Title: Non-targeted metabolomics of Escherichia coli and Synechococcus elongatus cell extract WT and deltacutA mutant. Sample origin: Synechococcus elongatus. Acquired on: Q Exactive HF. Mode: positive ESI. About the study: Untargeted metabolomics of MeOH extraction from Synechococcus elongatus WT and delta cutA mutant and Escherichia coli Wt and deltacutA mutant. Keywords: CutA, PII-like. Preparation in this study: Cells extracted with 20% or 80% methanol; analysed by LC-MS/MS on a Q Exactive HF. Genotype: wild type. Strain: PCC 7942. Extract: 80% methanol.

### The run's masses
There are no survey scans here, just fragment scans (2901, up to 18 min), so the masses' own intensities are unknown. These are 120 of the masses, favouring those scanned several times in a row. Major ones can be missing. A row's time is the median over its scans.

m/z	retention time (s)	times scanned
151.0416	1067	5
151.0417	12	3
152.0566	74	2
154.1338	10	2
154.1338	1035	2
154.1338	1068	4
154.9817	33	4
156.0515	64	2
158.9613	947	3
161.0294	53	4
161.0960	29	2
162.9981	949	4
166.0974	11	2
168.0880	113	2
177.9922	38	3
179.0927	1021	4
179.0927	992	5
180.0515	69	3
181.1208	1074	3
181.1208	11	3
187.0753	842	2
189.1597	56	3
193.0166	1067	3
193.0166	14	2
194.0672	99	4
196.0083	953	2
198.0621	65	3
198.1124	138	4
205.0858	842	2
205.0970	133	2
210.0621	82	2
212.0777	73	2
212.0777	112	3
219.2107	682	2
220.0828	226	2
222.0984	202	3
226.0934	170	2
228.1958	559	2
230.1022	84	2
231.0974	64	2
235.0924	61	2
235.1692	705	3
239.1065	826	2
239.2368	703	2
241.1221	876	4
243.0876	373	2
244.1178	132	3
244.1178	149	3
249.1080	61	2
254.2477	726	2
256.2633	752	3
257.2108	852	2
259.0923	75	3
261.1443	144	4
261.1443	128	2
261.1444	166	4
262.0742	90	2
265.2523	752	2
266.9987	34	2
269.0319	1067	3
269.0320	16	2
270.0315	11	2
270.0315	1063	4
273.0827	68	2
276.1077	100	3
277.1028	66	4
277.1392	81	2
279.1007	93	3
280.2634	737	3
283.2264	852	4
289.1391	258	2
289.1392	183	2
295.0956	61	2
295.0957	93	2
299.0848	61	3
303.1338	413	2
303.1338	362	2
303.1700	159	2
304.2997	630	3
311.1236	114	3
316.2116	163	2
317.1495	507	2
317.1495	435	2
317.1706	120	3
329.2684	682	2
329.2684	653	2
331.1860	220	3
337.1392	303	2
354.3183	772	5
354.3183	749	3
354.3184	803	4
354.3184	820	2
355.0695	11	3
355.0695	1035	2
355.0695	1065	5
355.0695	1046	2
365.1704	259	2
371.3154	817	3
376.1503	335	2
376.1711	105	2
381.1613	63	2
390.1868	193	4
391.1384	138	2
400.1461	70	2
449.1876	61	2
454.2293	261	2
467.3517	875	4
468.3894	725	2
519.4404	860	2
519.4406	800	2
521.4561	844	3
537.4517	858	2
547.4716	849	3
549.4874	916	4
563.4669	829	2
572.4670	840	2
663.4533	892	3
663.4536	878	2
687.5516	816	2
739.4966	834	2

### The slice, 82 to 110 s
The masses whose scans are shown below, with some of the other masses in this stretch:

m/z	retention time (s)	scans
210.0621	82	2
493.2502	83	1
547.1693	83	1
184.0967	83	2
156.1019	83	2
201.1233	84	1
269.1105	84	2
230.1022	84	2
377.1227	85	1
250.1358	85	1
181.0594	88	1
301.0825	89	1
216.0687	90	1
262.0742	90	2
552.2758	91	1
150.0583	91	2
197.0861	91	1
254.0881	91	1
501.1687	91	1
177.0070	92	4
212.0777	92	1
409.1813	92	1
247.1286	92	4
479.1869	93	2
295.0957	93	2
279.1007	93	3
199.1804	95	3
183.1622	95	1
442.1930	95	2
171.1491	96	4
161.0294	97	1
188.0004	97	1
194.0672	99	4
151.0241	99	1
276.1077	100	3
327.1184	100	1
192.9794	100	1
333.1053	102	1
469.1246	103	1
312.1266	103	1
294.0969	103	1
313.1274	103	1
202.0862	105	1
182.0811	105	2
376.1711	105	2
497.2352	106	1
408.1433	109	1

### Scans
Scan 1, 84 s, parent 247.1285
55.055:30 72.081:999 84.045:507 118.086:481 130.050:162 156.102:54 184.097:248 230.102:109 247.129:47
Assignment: Ion formula C10H19N2O5+; adduct and structure open. Confidence 1.00. Likely class: Carboxylic acids and derivatives.
Peak formulas, by exact mass:
  72.081 = C4H10N+
  84.045 = C4H6NO+
  118.086 = C5H12NO2+
  130.050 = C5H8NO3+
  156.102 = C8H14NO2+ (loss of C2H5NO3)
  184.097 = C9H14NO3+ (loss of CH5NO2)
  230.102 = C10H16NO5+ (loss of NH3)
  247.129 = C10H19N2O5+ (precursor)

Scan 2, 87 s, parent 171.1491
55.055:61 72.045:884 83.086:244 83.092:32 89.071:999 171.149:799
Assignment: Ion C9H19N2O+, likely [M+H]+ of C9H18N2O; structure open. Confidence 0.90.
Peak formulas, by exact mass:
  55.055 = C4H7+
  72.045 = C3H6NO+ (loss of C6H13N)
  83.086 = C6H11+ (loss of C3H8N2O)
  89.071 = C3H9N2O+ (loss of C6H10)
  171.149 = C9H19N2O+ (precursor)
Possible structures for C9H18N2O [M+H]+ (probability):
  3-Cyclohexyl-1,1-dimethylurea, CN(C)C(=O)NC1CCCCC1, p=0.28
  none of these, p=0.72

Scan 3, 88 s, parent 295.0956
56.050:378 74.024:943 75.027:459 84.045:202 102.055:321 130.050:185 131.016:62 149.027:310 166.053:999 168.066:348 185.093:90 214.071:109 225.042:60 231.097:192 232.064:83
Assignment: [M+H]+ of C10H18N2O6S; best candidate, uncertain: gamma-Glutamyl-methionine sulfoxide, C[S+]([O-])CCC(NC(=O)CCC(N)C(=O)O)C(=O)O. Confidence 0.55. Likely class: Carboxylic acids and derivatives.
Peak formulas, by exact mass:
  56.050 = C3H6N+
  74.024 = C2H4NO2+
  84.045 = C4H6NO+
  102.055 = C4H8NO2+
  130.050 = C5H8NO3+
  131.016 = C5H7O2S+
  149.027 = C5H9O3S+
  166.053 = C5H12NO3S+
  168.066 = C8H10NO3+
  185.093 = C8H13N2O3+
  214.071 = C9H12NO5+
  231.097 = C9H15N2O5+ (loss of CH4OS)
  232.064 = C9H14NO4S+ (loss of CH5NO2)
Possible structures for C10H18N2O6S [M+H]+ (probability):
  gamma-Glutamyl-methionine sulfoxide, C[S+]([O-])CCC(NC(=O)CCC(N)C(=O)O)C(=O)O, p=0.55
  C[S+]([O-])CCC(NC(=O)C(N)CCC(=O)O)C(=O)O, p=0.04
  none of these, p=0.41

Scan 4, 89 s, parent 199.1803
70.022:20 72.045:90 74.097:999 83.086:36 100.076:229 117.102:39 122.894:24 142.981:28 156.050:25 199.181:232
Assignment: Ion C11H23N2O+, likely [M+H]+ of C11H22N2O; structure open. Confidence 0.95.
Peak formulas, by exact mass:
  72.045 = C3H6NO+
  74.097 = C4H12N+
  100.076 = C5H10NO+ (loss of C6H13N)
  199.181 = C11H23N2O+ (precursor)
Possible structures for C11H22N2O [M+H]+ (probability):
  3-cyclohexyl-1,1-diethylurea, CCN(CC)C(=O)NC1CCCCC1, p=0.20
  none of these, p=0.80

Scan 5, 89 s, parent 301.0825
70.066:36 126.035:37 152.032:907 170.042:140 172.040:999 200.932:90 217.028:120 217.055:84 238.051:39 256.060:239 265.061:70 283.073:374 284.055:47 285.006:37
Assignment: [M+Na]+ of C10H18N2O5S; best candidate, uncertain: gamma-Glutamylmethionine, CSCCC(NC(=O)CCC(N)C(=O)O)C(=O)O. Confidence 0.62. Likely class: Carboxylic acids and derivatives.
Peak formulas, by exact mass:
  152.032 = C5H7NNaO3+
  170.042 = C5H9NNaO4+
  172.040 = C5H11NNaO2S+
  217.028 = C7H9N2O4S+
  283.073 = C10H16N2NaO4S+ (loss of H2O)
Possible structures for C10H18N2O5S [M+Na]+ (probability):
  gamma-Glutamylmethionine, CSCCC(NC(=O)CCC(N)C(=O)O)C(=O)O, p=0.62
  none of these, p=0.38

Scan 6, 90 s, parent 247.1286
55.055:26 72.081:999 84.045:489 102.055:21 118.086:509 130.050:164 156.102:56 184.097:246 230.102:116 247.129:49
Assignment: Ion formula C10H19N2O5+; adduct and structure open. Confidence 1.00. Likely class: Carboxylic acids and derivatives.
Peak formulas, by exact mass:
  72.081 = C4H10N+
  84.045 = C4H6NO+
  118.086 = C5H12NO2+
  130.050 = C5H8NO3+
  156.102 = C8H14NO2+ (loss of C2H5NO3)
  184.097 = C9H14NO3+ (loss of CH5NO2)
  230.102 = C10H16NO5+ (loss of NH3)
  247.129 = C10H19N2O5+ (precursor)

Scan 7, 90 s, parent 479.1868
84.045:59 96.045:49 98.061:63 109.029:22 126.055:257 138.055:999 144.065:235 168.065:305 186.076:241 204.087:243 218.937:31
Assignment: Likely (NAG)(NAM)-None, CC(=O)NC1C(OC2C(CO)OC(O)C(NC(C)=O)C2OC(C)C(=O)O)OC(CO)C(O)C1O or a close isomer (C19H32N2O13, [M+H-H2O]+). Confidence 0.82. Likely class: Organooxygen compounds.
Peak formulas, by exact mass:
  84.045 = C4H6NO+
  96.045 = C5H6NO+
  98.061 = C5H8NO+
  126.055 = C6H8NO2+
  138.055 = C7H8NO2+
  144.065 = C6H10NO3+
  168.065 = C8H10NO3+
  186.076 = C8H12NO4+
  204.087 = C8H14NO5+
Possible structures (probability):
  (NAG)(NAM)-None, CC(=O)NC1C(OC2C(CO)OC(O)C(NC(C)=O)C2OC(C)C(=O)O)OC(CO)C(O)C1O as [M+H-H2O]+, p=0.48
  (NAG)(anNAM)-None, CC(=O)NC1C(OC2C3COC(O3)C(NC(C)=O)C2OC(C)C(=O)O)OC(CO)C(O)C1O as [M+H]+, p=0.07
  beta-MurNAc-(1->4)-GlcpNAc, CC(=O)NC1C(O)OC(CO)C(OC2OC(CO)C(O)C(OC(C)C(=O)O)C2NC(C)=O)C1O as [M+H-H2O]+, p=0.07
  CC(=O)NC1C(OC(=O)C(C)OC2C(O)C(CO)OC(O)C2NC(C)=O)OC(CO)C(O)C1O as [M+H-H2O]+, p=0.03
  none of these, p=0.35

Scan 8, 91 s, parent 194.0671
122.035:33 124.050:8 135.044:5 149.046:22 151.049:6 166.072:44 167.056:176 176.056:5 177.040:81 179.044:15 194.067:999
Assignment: Ion C7H8N5O2+, likely [M+H]+ of C7H7N5O2; structure open. Confidence 1.00.
Peak formulas, by exact mass:
  122.035 = C5H4N3O+ (loss of C2H4N2O)
  124.050 = C5H6N3O+ (loss of C2H2N2O)
  149.046 = C6H5N4O+ (loss of CH3NO)
  166.072 = C6H8N5O+ (loss of CO)
  167.056 = C6H7N4O2+ (loss of HCN)
  177.040 = C7H5N4O2+ (loss of NH3)
  194.067 = C7H8N5O2+ (precursor)
Possible structures for C7H7N5O2 [M+H]+ (probability):
  6-(hydroxymethyl)-2-imino-1H-pteridin-4-ol, N=c1nc(O)c2nc(CO)cnc2[nH]1, p=0.43
  2-amino-3-methyl-5H-pteridine-4,6-dione, Cn1c(N)nc2ncc(=O)[nH]c2c1=O, p=0.08
  2-amino-7-methyl-3,5-dihydropteridine-4,6-dione, Cc1nc2[nH]c(=N)nc(O)c2[nH]c1=O, p=0.05
  2-amino-3-methyl-8H-pteridine-4,7-dione, Cn1c(N)nc2[nH]c(=O)cnc2c1=O, p=0.03
  none of these, p=0.41

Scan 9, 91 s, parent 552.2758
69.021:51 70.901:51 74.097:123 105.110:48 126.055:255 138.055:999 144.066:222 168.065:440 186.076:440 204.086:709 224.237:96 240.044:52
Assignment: Low-mass fragments fit 168.065 C8H10NO3+, 144.066 C6H10NO3+, 138.055 C7H8NO2+, 126.055 C6H8NO2+, 74.097 C4H12N+.

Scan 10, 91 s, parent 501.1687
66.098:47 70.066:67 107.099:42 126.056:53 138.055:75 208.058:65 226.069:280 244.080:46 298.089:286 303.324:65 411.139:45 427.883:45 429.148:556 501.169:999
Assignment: [M+Na]+ of C19H30N2O12, probably (NAG)(anNAM)-None, CC(=O)NC1C(OC2C3COC(O3)C(NC(C)=O)C2OC(C)C(=O)O)OC(CO)C(O)C1O. Confidence 0.76.
Peak formulas, by exact mass:
  70.066 = C4H8N+
  126.056 = C6H8NO2+
  138.055 = C7H8NO2+
  208.058 = C8H11NNaO4+
  226.069 = C8H13NNaO5+
  244.080 = C8H15NNaO6+
  411.139 = C16H24N2NaO9+ (loss of C3H6O3)
  429.148 = C16H26N2NaO10+ (loss of C3H4O2)
  501.169 = C19H30N2NaO12+ (precursor)
Possible structures for C19H30N2O12 [M+Na]+ (probability):
  (NAG)(anNAM)-None, CC(=O)NC1C(OC2C3COC(O3)C(NC(C)=O)C2OC(C)C(=O)O)OC(CO)C(O)C1O, p=0.76
  none of these, p=0.24

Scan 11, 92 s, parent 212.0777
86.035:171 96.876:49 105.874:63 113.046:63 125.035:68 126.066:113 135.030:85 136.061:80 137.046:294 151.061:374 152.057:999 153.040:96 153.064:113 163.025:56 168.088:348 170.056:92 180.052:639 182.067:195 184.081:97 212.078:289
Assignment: Ion C7H10N5O3+, likely [M+H]+ of C7H9N5O3; structure open. Confidence 0.89.
Peak formulas, by exact mass:
  125.035 = C5H5N2O2+ (loss of C2H5N3O)
  126.066 = C5H8N3O+ (loss of C2H2N2O2)
  135.030 = C5H3N4O+ (loss of C2H7NO2)
  136.061 = C5H6N5+ (loss of C2H4O3)
  137.046 = C5H5N4O+ (loss of C2H5NO2)
  151.061 = C6H7N4O+ (loss of CH3NO2)
  152.057 = C5H6N5O+ (loss of C2H4O2)
  153.040 = C5H5N4O2+ (loss of C2H5NO)
  168.088 = C6H10N5O+ (loss of CO2)
  170.056 = C6H8N3O3+ (loss of CH2N2)
  180.052 = C6H6N5O2+ (loss of CH4O)
  182.067 = C6H8N5O2+ (loss of CH2O)
  212.078 = C7H10N5O3+ (precursor)

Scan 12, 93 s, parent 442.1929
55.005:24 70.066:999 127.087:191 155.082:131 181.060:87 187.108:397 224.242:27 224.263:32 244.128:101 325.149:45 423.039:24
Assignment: Ion C18H28N5O8+, likely [M+H]+ of C18H27N5O8; structure open. Confidence 0.84.
Peak formulas, by exact mass:
  70.066 = C4H8N+
  127.087 = C6H11N2O+
  155.082 = C7H11N2O2+
  187.108 = C8H15N2O3+
Possible structures for C18H27N5O8 [M+H]+ (probability):
  CC(NC(=O)C1CCCN1C(=O)CNC(=O)C(CO)NC(=O)C1CCC(=O)N1)C(=O)O (in silico), p=0.18
  none of these, p=0.82

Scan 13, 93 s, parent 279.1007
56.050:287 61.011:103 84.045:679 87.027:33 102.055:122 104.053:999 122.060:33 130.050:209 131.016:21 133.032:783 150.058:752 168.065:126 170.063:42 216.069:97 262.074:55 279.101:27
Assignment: Comes out with scan 5, and together they fit one molecule, C10H18N2O5S, as [M+Na]+ there and [M+H]+ here. [M+H]+ of gamma-Glutamylmethionine (C10H18N2O5S); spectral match. CSCCC(N=C(O)CCC(N)C(=O)O)C(=O)O.
Peak formulas, by exact mass:
  56.050 = C3H6N+
  61.011 = C2H5S+
  84.045 = C4H6NO+
  87.027 = C4H7S+
  102.055 = C4H8NO2+ (*CCC(N)C(=O)O)
  104.053 = C4H10NS+
  122.060 = C7H8NO+
  130.050 = C5H8NO3+
  131.016 = C5H7O2S+
  133.032 = C5H9O2S+ (*C(CCSC)C(=O)O)
  150.058 = C5H12NO2S+
  168.065 = C8H10NO3+
  170.063 = C8H12NOS+
  216.069 = C9H14NO3S+ (loss of CH5NO2)
  262.074 = C10H16NO5S+ (loss of NH3)
  279.101 = C10H19N2O5S+ (precursor)

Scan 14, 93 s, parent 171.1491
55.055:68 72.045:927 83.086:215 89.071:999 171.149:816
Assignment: Ion C9H19N2O+, likely [M+H]+ of C9H18N2O; structure open. Confidence 0.91.
Peak formulas, by exact mass:
  55.055 = C4H7+
  72.045 = C3H6NO+ (loss of C6H13N)
  83.086 = C6H11+ (loss of C3H8N2O)
  89.071 = C3H9N2O+ (loss of C6H10)
  171.149 = C9H19N2O+ (precursor)
Possible structures for C9H18N2O [M+H]+ (probability):
  3-Cyclohexyl-1,1-dimethylurea, CN(C)C(=O)NC1CCCCC1, p=0.28
  none of these, p=0.72

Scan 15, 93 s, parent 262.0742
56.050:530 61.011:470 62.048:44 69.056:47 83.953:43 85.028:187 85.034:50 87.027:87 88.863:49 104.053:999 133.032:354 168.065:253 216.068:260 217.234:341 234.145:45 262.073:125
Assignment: Elutes with scan 13, and together they fit one molecule, C10H18N2O5S, as [M+H]+ there and [M+H-NH3]+ here. That would make the ion C10H16NO5S+.
Peak formulas, by exact mass:
  56.050 = C3H6N+
  61.011 = C2H5S+
  85.028 = C4H5O2+
  87.027 = C4H7S+
  104.053 = C4H10NS+
  133.032 = C5H9O2S+
  168.065 = C8H10NO3+ (loss of C2H6O2S)
  216.068 = C9H14NO3S+ (loss of CH2O2)
  262.073 = C10H16NO5S+ (precursor)
Possible structures for C10H15NO5S [M+H]+ (probability):
  CSCCC(NC(=O)C1CCC(=O)O1)C(=O)O (in silico), p=0.05
  CSCCC(NC(=O)C1=COCCO1)C(=O)O, p=0.05
  CSCCC(NC(=O)CCC(=O)C=O)C(=O)O (in silico), p=0.04
  none of these, p=0.86

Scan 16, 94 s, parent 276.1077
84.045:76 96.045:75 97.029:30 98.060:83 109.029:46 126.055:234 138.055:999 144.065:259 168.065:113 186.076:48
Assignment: Ion formula C11H18NO7+; adduct and structure open. Confidence 1.00. Likely class: Organooxygen compounds.
Peak formulas, by exact mass:
  84.045 = C4H6NO+
  96.045 = C5H6NO+
  98.060 = C5H8NO+
  109.029 = C6H5O2+
  126.055 = C6H8NO2+
  138.055 = C7H8NO2+
  144.065 = C6H10NO3+
  168.065 = C8H10NO3+
  186.076 = C8H12NO4+ (loss of C3H6O3)

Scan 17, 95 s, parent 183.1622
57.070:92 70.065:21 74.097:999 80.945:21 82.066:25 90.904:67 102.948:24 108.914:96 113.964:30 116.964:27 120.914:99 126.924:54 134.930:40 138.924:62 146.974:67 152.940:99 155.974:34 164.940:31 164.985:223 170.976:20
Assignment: Low-mass fragments fit 74.097 C4H12N+.

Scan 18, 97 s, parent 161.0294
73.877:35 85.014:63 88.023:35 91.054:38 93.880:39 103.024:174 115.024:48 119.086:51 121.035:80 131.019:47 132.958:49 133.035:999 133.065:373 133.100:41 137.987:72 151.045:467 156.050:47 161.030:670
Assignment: Mass differences fit CO to 133.035.

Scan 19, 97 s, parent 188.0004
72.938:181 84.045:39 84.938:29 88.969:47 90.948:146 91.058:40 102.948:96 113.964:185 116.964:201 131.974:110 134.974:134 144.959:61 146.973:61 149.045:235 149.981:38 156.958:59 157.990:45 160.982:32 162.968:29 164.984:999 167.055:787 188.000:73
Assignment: Likely inorganic or metal-containing ion. Confidence 0.80.

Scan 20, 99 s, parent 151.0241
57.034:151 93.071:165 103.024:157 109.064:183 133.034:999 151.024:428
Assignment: Likely inorganic or metal-containing ion. A better scan would help confirm this. Confidence 0.78.

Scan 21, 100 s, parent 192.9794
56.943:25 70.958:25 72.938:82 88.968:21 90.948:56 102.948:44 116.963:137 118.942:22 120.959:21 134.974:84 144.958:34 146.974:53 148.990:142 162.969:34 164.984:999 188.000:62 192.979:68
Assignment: Likely inorganic or metal-containing ion. Confidence 0.80.

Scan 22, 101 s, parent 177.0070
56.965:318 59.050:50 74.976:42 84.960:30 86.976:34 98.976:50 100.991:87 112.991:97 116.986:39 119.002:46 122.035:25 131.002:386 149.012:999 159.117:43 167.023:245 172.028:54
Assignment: Reads as calcium adduct ion (CaC4H9O5+). Confidence 0.97.

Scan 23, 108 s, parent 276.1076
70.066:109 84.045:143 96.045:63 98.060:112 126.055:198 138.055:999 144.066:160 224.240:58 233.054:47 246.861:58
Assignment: [M+H-H2O]+ of C11H19NO8, probably N-Acetylmuramic Acid, CC(=O)NC1C(O)OC(CO)C(O)C1OC(C)C(=O)O. Confidence 0.74.
Peak formulas, by exact mass:
  70.066 = C4H8N+
  84.045 = C4H6NO+
  96.045 = C5H6NO+
  98.060 = C5H8NO+
  126.055 = C6H8NO2+
  138.055 = C7H8NO2+
  144.066 = C6H10NO3+
Possible structures (probability):
  N-Acetylmuramic Acid, CC(=O)NC1C(O)OC(CO)C(O)C1OC(C)C(=O)O as [M+H-H2O]+, p=0.74
  CC(O)=NC1C2OCC(O2)C(O)C1OC(C)C(=O)O as [M+H]+, p=0.13
  none of these, p=0.13

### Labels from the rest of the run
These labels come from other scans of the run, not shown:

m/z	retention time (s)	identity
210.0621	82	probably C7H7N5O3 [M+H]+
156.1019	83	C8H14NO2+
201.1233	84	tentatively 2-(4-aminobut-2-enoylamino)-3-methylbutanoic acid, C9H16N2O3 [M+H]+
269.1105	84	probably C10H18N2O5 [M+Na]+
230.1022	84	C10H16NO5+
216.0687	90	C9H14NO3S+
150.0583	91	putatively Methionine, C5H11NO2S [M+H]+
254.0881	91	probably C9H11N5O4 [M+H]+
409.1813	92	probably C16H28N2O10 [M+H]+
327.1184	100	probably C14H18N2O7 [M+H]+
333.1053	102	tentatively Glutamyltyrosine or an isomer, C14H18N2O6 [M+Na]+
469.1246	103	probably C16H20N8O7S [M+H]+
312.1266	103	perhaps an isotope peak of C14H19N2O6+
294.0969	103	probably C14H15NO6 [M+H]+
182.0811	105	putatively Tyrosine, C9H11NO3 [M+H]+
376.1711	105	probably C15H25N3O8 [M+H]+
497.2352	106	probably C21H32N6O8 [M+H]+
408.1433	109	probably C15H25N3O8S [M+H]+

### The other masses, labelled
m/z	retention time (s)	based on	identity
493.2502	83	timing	probably [2M+H]+ of the molecule that gives 269.1105 (C10H18N2O5)
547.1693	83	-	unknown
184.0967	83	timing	probably [M+H-NH3]+ of the molecule that gives 201.1233 (C9H16N2O3)
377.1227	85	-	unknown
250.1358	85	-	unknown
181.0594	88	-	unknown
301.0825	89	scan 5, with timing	probably [M+Na]+ of the molecule that gives 279.1007 (putatively gamma-Glutamylmethionine)
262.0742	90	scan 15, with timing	probably [M+H-NH3]+ of the molecule that gives 279.1007 (putatively gamma-Glutamylmethionine)
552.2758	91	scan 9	unknown
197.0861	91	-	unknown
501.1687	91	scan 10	likely (NAG)(anNAM)-None, C19H30N2O12 [M+Na]+
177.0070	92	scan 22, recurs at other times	probably a calcium adduct ion (perhaps background, or a peak's tail)
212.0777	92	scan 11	probably C7H9N5O3 [M+H]+
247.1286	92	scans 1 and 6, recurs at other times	C10H19N2O5+ (perhaps background, or a peak's tail)
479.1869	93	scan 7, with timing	likely (NAG)(NAM)-None or an isomer, C19H32N2O13 [M+H-H2O]+, though it may just be [M+H]+ of the molecule that gives 501.1687 (likely (NAG)(anNAM)-None)
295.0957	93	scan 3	tentatively gamma-Glutamyl-methionine sulfoxide, C10H18N2O6S [M+H]+
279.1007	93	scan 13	putatively gamma-Glutamylmethionine, C10H18N2O5S [M+H]+
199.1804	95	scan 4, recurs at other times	probably C11H22N2O [M+H]+ (perhaps background, or a peak's tail)
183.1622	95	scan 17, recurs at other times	unknown (perhaps background, or a peak's tail)
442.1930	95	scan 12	probably C18H27N5O8 [M+H]+
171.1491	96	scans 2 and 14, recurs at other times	probably C9H18N2O [M+H]+ (perhaps background, or a peak's tail)
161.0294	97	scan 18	unknown
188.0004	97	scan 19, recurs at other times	probably an inorganic or metal-containing ion (perhaps background, or a peak's tail)
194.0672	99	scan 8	probably C7H7N5O2 [M+H]+
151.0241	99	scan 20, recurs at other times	probably an inorganic or metal-containing ion (perhaps background, or a peak's tail)
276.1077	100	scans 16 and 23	likely N-Acetylmuramic Acid, C11H19NO8 [M+H-H2O]+
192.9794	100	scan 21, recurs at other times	probably an inorganic or metal-containing ion (perhaps background, or a peak's tail)
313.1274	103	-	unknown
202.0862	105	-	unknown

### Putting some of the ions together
- At 84 s, 2 masses probably come from one molecule, tentatively 2-(4-aminobut-2-enoylamino)-3-methylbutanoic acid (C9H16N2O3): 201.1233 [M+H]+ and 184.0967 [M+H-NH3]+.
- At 84 s, 2 masses probably come from one molecule, C10H18N2O5: 269.1105 [M+Na]+ and 493.2502 [2M+H]+.
- At 93 s, 3 masses probably come from one molecule, putatively gamma-Glutamylmethionine (C10H18N2O5S): 279.1007 [M+H]+, 301.0825 [M+Na]+ and 262.0742 [M+H-NH3]+.